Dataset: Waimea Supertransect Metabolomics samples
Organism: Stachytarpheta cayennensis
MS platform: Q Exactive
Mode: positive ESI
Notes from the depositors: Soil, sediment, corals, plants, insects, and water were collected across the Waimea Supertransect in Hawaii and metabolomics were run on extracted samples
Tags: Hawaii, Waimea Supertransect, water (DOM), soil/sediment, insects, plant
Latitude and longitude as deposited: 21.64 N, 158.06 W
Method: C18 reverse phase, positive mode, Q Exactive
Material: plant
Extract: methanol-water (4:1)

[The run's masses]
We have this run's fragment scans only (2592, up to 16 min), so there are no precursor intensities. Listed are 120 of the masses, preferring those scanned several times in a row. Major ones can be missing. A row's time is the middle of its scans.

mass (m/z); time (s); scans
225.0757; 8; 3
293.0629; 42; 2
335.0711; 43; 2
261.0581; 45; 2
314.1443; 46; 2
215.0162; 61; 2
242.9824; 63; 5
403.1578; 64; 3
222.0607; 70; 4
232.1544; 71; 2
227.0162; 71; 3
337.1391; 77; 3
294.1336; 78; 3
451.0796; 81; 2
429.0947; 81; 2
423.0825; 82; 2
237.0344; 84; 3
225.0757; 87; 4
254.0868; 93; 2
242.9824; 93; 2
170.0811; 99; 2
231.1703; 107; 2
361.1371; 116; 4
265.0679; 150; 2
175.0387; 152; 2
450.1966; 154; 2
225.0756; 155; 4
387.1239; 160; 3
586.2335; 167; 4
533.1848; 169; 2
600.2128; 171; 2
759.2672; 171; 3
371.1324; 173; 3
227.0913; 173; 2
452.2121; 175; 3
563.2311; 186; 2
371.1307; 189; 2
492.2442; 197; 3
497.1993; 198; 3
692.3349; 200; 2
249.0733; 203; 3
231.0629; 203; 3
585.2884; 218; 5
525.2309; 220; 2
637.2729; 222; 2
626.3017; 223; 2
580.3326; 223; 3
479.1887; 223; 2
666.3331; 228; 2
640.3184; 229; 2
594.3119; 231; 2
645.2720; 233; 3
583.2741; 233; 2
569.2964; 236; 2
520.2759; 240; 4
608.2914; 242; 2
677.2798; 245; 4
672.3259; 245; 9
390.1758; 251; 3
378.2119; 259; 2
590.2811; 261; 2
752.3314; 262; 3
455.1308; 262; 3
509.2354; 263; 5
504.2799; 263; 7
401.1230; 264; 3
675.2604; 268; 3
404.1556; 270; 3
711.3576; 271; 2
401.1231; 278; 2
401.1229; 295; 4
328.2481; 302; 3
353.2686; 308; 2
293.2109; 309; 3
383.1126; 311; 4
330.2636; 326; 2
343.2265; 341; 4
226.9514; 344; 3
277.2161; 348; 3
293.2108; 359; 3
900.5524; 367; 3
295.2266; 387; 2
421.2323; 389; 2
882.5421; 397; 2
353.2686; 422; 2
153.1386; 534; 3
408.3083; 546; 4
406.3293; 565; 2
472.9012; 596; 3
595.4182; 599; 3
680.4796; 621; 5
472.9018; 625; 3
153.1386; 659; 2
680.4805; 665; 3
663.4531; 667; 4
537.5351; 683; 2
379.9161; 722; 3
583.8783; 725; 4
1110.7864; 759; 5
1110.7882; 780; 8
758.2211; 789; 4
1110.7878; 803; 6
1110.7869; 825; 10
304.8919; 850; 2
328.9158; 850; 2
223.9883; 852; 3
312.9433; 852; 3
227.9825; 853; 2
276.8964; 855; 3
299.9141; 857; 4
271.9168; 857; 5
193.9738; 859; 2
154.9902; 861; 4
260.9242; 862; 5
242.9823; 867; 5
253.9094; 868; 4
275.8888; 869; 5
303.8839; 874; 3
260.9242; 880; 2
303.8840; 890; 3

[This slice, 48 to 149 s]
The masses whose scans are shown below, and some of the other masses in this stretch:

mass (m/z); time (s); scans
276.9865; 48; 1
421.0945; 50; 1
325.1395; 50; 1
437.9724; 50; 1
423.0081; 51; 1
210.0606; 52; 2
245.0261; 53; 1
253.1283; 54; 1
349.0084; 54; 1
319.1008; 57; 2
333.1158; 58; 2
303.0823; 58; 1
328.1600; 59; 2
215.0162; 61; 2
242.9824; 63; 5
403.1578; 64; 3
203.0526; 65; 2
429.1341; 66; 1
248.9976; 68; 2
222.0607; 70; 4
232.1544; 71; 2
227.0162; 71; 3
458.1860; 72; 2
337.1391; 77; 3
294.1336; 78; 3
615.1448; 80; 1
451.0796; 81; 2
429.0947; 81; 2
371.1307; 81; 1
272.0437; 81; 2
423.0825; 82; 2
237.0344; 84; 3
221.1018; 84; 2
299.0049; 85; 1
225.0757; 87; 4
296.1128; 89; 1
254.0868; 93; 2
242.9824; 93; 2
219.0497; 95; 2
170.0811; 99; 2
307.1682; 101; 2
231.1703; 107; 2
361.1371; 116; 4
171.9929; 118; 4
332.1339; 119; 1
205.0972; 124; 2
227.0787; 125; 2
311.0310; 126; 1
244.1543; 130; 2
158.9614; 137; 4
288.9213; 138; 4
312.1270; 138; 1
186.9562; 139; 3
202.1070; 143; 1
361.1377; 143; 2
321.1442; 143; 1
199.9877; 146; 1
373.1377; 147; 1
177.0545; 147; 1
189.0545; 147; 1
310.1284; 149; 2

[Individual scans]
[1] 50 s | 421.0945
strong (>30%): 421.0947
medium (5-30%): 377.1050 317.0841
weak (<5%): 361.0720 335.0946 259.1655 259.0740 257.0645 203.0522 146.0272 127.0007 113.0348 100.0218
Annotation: Ion C14H22NaO13+, likely [M+Na]+ of C14H22O13; structure open.
Peak formulas, by exact mass:
  421.0947: C14H22NaO13+ (precursor)
  377.1050: C13H22NaO11+ (loss of CO2)
  335.0946: C11H20NaO10+ (loss of C3H2O3)
  317.0841: C11H18NaO9+ (loss of C3H4O4)
  257.0645: C9H14NaO7+ (loss of C5H8O6)
  203.0522: C6H12NaO6+
  127.0007: C3H4NaO4+

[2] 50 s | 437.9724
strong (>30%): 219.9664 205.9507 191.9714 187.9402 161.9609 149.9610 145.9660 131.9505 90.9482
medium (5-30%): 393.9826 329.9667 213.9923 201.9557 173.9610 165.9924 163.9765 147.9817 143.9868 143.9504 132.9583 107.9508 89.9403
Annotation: Likely inorganic or metal-containing ion.

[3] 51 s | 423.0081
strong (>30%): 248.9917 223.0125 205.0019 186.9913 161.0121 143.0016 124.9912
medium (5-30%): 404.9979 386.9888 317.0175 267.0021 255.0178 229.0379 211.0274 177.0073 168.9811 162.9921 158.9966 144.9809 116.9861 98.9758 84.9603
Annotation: Likely metal adduct ion.

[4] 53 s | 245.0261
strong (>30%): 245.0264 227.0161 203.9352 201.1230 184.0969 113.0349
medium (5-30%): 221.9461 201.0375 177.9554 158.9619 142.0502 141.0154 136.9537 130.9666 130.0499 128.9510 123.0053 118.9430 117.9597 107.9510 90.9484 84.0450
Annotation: Losses from the precursor: H2O to 227.0161, CO2 to 201.0375. No formula scored well. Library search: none.

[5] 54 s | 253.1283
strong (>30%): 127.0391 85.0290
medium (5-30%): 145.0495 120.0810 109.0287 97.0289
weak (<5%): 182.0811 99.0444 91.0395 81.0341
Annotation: Fragments with one fitting formula: 120.0810 C8H10N+. Possible markers: 120.0810 (phenylalanine immonium). No formula scored well. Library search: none.

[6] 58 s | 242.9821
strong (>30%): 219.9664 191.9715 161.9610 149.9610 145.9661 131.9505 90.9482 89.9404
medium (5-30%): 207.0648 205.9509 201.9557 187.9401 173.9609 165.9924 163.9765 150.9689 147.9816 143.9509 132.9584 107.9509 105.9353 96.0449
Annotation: Likely inorganic or metal-containing ion.

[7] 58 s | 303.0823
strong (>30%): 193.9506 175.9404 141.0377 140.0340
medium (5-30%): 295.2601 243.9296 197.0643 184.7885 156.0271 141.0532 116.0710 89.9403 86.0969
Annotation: Fragments with one fitting formula: 140.0340 C6H6NO3+, 116.0710 C5H10NO2+, 86.0969 C5H12N+. No formula scored well. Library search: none.

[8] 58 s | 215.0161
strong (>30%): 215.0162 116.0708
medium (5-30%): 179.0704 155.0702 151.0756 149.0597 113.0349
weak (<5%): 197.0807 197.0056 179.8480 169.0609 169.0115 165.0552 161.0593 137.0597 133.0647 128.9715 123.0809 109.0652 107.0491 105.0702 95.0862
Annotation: Ion formula probably C6H8NaO7+.

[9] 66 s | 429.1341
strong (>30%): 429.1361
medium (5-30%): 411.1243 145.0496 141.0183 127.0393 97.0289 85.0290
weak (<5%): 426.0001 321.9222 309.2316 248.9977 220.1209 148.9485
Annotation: Losses from the precursor: H2O to 411.1243. Fragments with one fitting formula: 145.0496 C6H9O4+, 141.0183 C6H5O4+, 127.0393 C6H7O3+, 97.0289 C5H5O2+, 85.0290 C4H5O2+. No formula scored well. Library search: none.

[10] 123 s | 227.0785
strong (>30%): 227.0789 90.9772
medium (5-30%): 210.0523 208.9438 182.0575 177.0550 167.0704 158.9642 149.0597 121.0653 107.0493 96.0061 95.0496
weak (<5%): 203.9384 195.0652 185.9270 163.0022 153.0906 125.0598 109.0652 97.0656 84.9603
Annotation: Composition C11H12N2NaO2+; not identified further.
Peak formulas, by exact mass:
  227.0789: C11H12N2NaO2+ (precursor)
  210.0523: C11H9NNaO2+ (loss of NH3)
  182.0575: C10H9NNaO+ (loss of CH3NO)
  167.0704: C10H10NNa+•
  149.0597: C9H9O2+ (loss of C2H3N2Na)
  125.0598: C7H9O2+ (loss of C4H3N2Na)
  121.0653: C8H9O+ (loss of C3H3N2NaO)
  109.0652: C7H9O+ (loss of C4H3N2NaO)
  107.0493: C7H7O+ (loss of C4H5N2NaO)
  97.0656: C6H9O+ (loss of C5H3N2NaO)
  96.0061: C2H3NNaO2+ (loss of C9H9N)
  95.0496: C6H7O+ (loss of C5H5N2NaO)

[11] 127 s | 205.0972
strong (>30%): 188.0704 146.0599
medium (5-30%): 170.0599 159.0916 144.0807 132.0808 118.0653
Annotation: [M+H]+, C11H12N2O2, NC(Cc1c[nH]c2ccccc12)C(=O)O, Tryptophan [level 2] The spectrum does not separate it from O=C(O)CNCc1c[nH]c2ccccc12.
Peak formulas, by exact mass:
  188.0704: C11H10NO2+ (loss of NH3)
  170.0599: C11H8NO+ (loss of H2O + NH3)
  159.0916: C10H11N2+ (loss of CH2O2)
  146.0599: C9H8NO+ (loss of C2H5NO)
  144.0807: C10H10N+ (loss of CH3NO2)
  132.0808: C9H10N+ (loss of C2H3NO2)
  118.0653: C8H8N+ (loss of C3H5NO2)

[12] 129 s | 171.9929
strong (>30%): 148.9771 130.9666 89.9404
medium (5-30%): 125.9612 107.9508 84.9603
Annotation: Likely inorganic or metal-containing ion.

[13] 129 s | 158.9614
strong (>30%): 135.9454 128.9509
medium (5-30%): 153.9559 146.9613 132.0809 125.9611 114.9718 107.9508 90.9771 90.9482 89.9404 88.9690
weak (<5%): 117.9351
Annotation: Likely salt cluster ion.

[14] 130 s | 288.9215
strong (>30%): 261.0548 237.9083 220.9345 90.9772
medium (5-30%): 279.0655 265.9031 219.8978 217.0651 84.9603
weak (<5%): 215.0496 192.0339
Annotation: Likely inorganic or metal-containing ion.

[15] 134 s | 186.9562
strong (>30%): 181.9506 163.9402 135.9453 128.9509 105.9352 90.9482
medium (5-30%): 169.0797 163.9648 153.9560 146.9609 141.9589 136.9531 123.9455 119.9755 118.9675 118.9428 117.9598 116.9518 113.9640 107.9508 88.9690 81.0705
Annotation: Likely inorganic or metal-containing ion.

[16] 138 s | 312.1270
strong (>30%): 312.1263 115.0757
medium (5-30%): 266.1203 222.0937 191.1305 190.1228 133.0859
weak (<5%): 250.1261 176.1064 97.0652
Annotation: Fragments with one fitting formula: 133.0859 C6H13O3+, 115.0757 C6H11O2+, 97.0652 C6H9O+. Possible markers: 133.0859 (polyethylene glycol unit). No formula scored well. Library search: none.

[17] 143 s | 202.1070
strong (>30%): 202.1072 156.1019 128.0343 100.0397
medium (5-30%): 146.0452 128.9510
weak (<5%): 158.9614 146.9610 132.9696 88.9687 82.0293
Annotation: Ion C9H16NO4+, likely [M+H]+ of C9H15NO4; structure open.
Peak formulas, by exact mass:
  202.1072: C9H16NO4+ (precursor)
  156.1019: C8H14NO2+ (loss of CH2O2)
  146.0452: C5H8NO4+ (loss of C4H8)
  128.0343: C5H6NO3+ (loss of C4H10O)
  100.0397: C4H6NO2+ (loss of C5H10O2)
  82.0293: C4H4NO+ (loss of C5H12O3)

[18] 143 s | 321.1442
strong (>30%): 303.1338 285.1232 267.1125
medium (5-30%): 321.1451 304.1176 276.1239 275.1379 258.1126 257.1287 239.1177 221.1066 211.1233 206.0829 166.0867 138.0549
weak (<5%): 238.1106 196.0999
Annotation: [M+H]+ of C16H20N2O5; a weak lead is Cc1ncc(CO)c(Cc2nc(C)c(O)c(CO)c2CO)c1O or something close to it. Likely class: Pyridines and derivatives.
Chance of each structure for C16H20N2O5 [M+H]+:
  Cc1ncc(CO)c(Cc2nc(C)c(O)c(CO)c2CO)c1O: 32%
  Cc1ncc(CO)c(CO)c1Oc1c(C)ncc(CO)c1CO: 5%
  Cc1ncc(Cc2nc(C)c(O)c(CO)c2CO)c(CO)c1O: 4%
  other: 59%
Peak formulas, by exact mass:
  321.1451: C16H21N2O5+ (precursor)
  304.1176: C16H18NO5+ (loss of NH3)
  303.1338: C16H19N2O4+ (loss of H2O)
  285.1232: C16H17N2O3+ (loss of 2 H2O)
  276.1239: C15H18NO4+ (loss of CH3NO)
  267.1125: C16H15N2O2+ (loss of 3 H2O)
  258.1126: C15H16NO3+ (loss of CH5NO2)
  257.1287: C15H17N2O2+ (loss of CH2O2 + H2O)
  239.1177: C15H15N2O+
  211.1233: C14H15N2+ (loss of C2H6O5)
  166.0867: C9H12NO2+ (loss of C7H9NO3)
  138.0549: C7H8NO2+ (loss of C9H13NO3)

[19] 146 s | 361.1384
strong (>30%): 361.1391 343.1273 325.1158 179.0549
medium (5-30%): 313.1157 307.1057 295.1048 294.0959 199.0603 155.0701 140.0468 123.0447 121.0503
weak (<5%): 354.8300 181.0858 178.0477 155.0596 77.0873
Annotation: Fragments with one fitting formula: 155.0701 C8H11O3+, 123.0447 C7H7O2+. No formula scored well. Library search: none.

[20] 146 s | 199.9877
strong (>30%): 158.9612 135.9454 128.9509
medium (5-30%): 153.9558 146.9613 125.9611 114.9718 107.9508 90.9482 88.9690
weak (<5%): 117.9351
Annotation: Likely inorganic or metal-containing ion.

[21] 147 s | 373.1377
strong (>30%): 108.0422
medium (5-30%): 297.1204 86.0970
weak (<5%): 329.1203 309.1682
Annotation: Ion formula probably C17H22N2NaO6+. Another ion of the same compound would help confirm this.
Peak formulas, by exact mass:
  297.1204: C14H19NO6+•
  108.0422: C4H7NNaO+
  86.0970: C5H12N+

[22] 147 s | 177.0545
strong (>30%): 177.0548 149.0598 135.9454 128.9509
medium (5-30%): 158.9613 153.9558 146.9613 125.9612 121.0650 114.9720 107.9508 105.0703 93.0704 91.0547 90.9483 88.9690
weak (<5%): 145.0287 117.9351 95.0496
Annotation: Ion formula probably C10H9O3+. May be an in-source fragment. Much of the strong signal is not assigned to this ion.

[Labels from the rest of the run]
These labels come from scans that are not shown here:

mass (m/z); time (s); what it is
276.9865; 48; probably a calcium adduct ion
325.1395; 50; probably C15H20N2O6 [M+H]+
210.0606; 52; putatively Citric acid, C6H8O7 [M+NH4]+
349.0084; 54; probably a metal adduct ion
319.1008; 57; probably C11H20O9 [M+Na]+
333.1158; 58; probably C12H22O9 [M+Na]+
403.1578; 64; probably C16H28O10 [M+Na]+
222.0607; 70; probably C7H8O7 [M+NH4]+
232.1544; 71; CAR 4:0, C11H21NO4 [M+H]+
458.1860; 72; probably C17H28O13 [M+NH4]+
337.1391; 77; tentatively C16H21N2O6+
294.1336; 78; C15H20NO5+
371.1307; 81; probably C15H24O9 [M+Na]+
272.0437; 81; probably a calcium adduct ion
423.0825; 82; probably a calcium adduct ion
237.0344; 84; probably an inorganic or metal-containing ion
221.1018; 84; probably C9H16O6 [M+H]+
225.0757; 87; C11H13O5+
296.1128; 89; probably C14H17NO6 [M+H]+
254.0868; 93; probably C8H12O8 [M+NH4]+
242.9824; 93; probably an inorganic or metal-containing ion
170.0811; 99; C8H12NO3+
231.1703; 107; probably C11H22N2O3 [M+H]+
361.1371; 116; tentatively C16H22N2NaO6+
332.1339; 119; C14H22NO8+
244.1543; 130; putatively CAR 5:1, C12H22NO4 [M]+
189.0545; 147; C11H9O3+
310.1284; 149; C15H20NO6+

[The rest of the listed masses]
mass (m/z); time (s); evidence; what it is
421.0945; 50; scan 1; probably C14H22O13 [M+Na]+
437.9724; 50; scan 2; probably an inorganic or metal-containing ion
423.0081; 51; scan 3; probably a metal adduct ion
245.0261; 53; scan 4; unknown
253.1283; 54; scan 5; unknown
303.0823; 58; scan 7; unknown
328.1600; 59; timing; probably [M+NH4]+ of the molecule that gives 333.1158 (C12H22O9)
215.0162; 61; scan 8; tentatively C6H8NaO7+
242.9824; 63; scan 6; probably an inorganic or metal-containing ion
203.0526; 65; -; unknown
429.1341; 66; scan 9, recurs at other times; unknown (perhaps background, or a peak's tail)
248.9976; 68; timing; probably [M+2Na-H]+ of the molecule that gives 222.0607 (C7H8O7)
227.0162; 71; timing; probably [M+Na]+ of the molecule that gives 222.0607 (C7H8O7)
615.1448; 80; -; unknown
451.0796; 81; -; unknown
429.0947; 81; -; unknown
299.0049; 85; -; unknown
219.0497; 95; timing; probably [M+H-H2O]+ of the molecule that gives 254.0868 (C8H12O8)
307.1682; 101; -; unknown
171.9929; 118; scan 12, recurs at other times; probably an inorganic or metal-containing ion (perhaps background, or a peak's tail)
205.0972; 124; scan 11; putatively Tryptophan or an isomer, C11H12N2O2 [M+H]+
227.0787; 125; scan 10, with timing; probably [M+Na]+ of the molecule that gives 205.0972 (putatively Tryptophan or an isomer)
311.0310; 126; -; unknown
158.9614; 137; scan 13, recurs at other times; probably a salt cluster ion (perhaps background, or a peak's tail)
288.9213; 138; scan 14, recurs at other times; probably an inorganic or metal-containing ion (perhaps background, or a peak's tail)
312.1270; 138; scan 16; unknown
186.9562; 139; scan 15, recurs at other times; probably an inorganic or metal-containing ion (perhaps background, or a peak's tail)
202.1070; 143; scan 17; probably C9H15NO4 [M+H]+
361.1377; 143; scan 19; unknown
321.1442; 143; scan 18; tentatively Cc1ncc(CO)c(Cc2nc(C)c(O)c(CO)c2CO)c1O or an isomer, C16H20N2O5 [M+H]+
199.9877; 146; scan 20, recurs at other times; probably an inorganic or metal-containing ion (perhaps background, or a peak's tail)
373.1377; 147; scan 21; tentatively C17H22N2NaO6+
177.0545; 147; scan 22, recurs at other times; tentatively C10H9O3+ (the spectrum may be mixed) (perhaps background, or a peak's tail)

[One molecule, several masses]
- At 58 s, 2 masses probably come from one molecule, C12H22O9: 333.1158 [M+Na]+ and 328.1600 [M+NH4]+.
- At 70 s, 3 masses probably come from one molecule, C7H8O7: 222.0607 [M+NH4]+, 227.0162 [M+Na]+ and 248.9976 [M+2Na-H]+.
- At 93 s, 2 masses probably come from one molecule, C8H12O8: 254.0868 [M+NH4]+ and 219.0497 [M+H-H2O]+.
- At 124 s, 2 masses probably come from one molecule, putatively Tryptophan or an isomer (C11H12N2O2): 205.0972 [M+H]+ and 227.0787 [M+Na]+.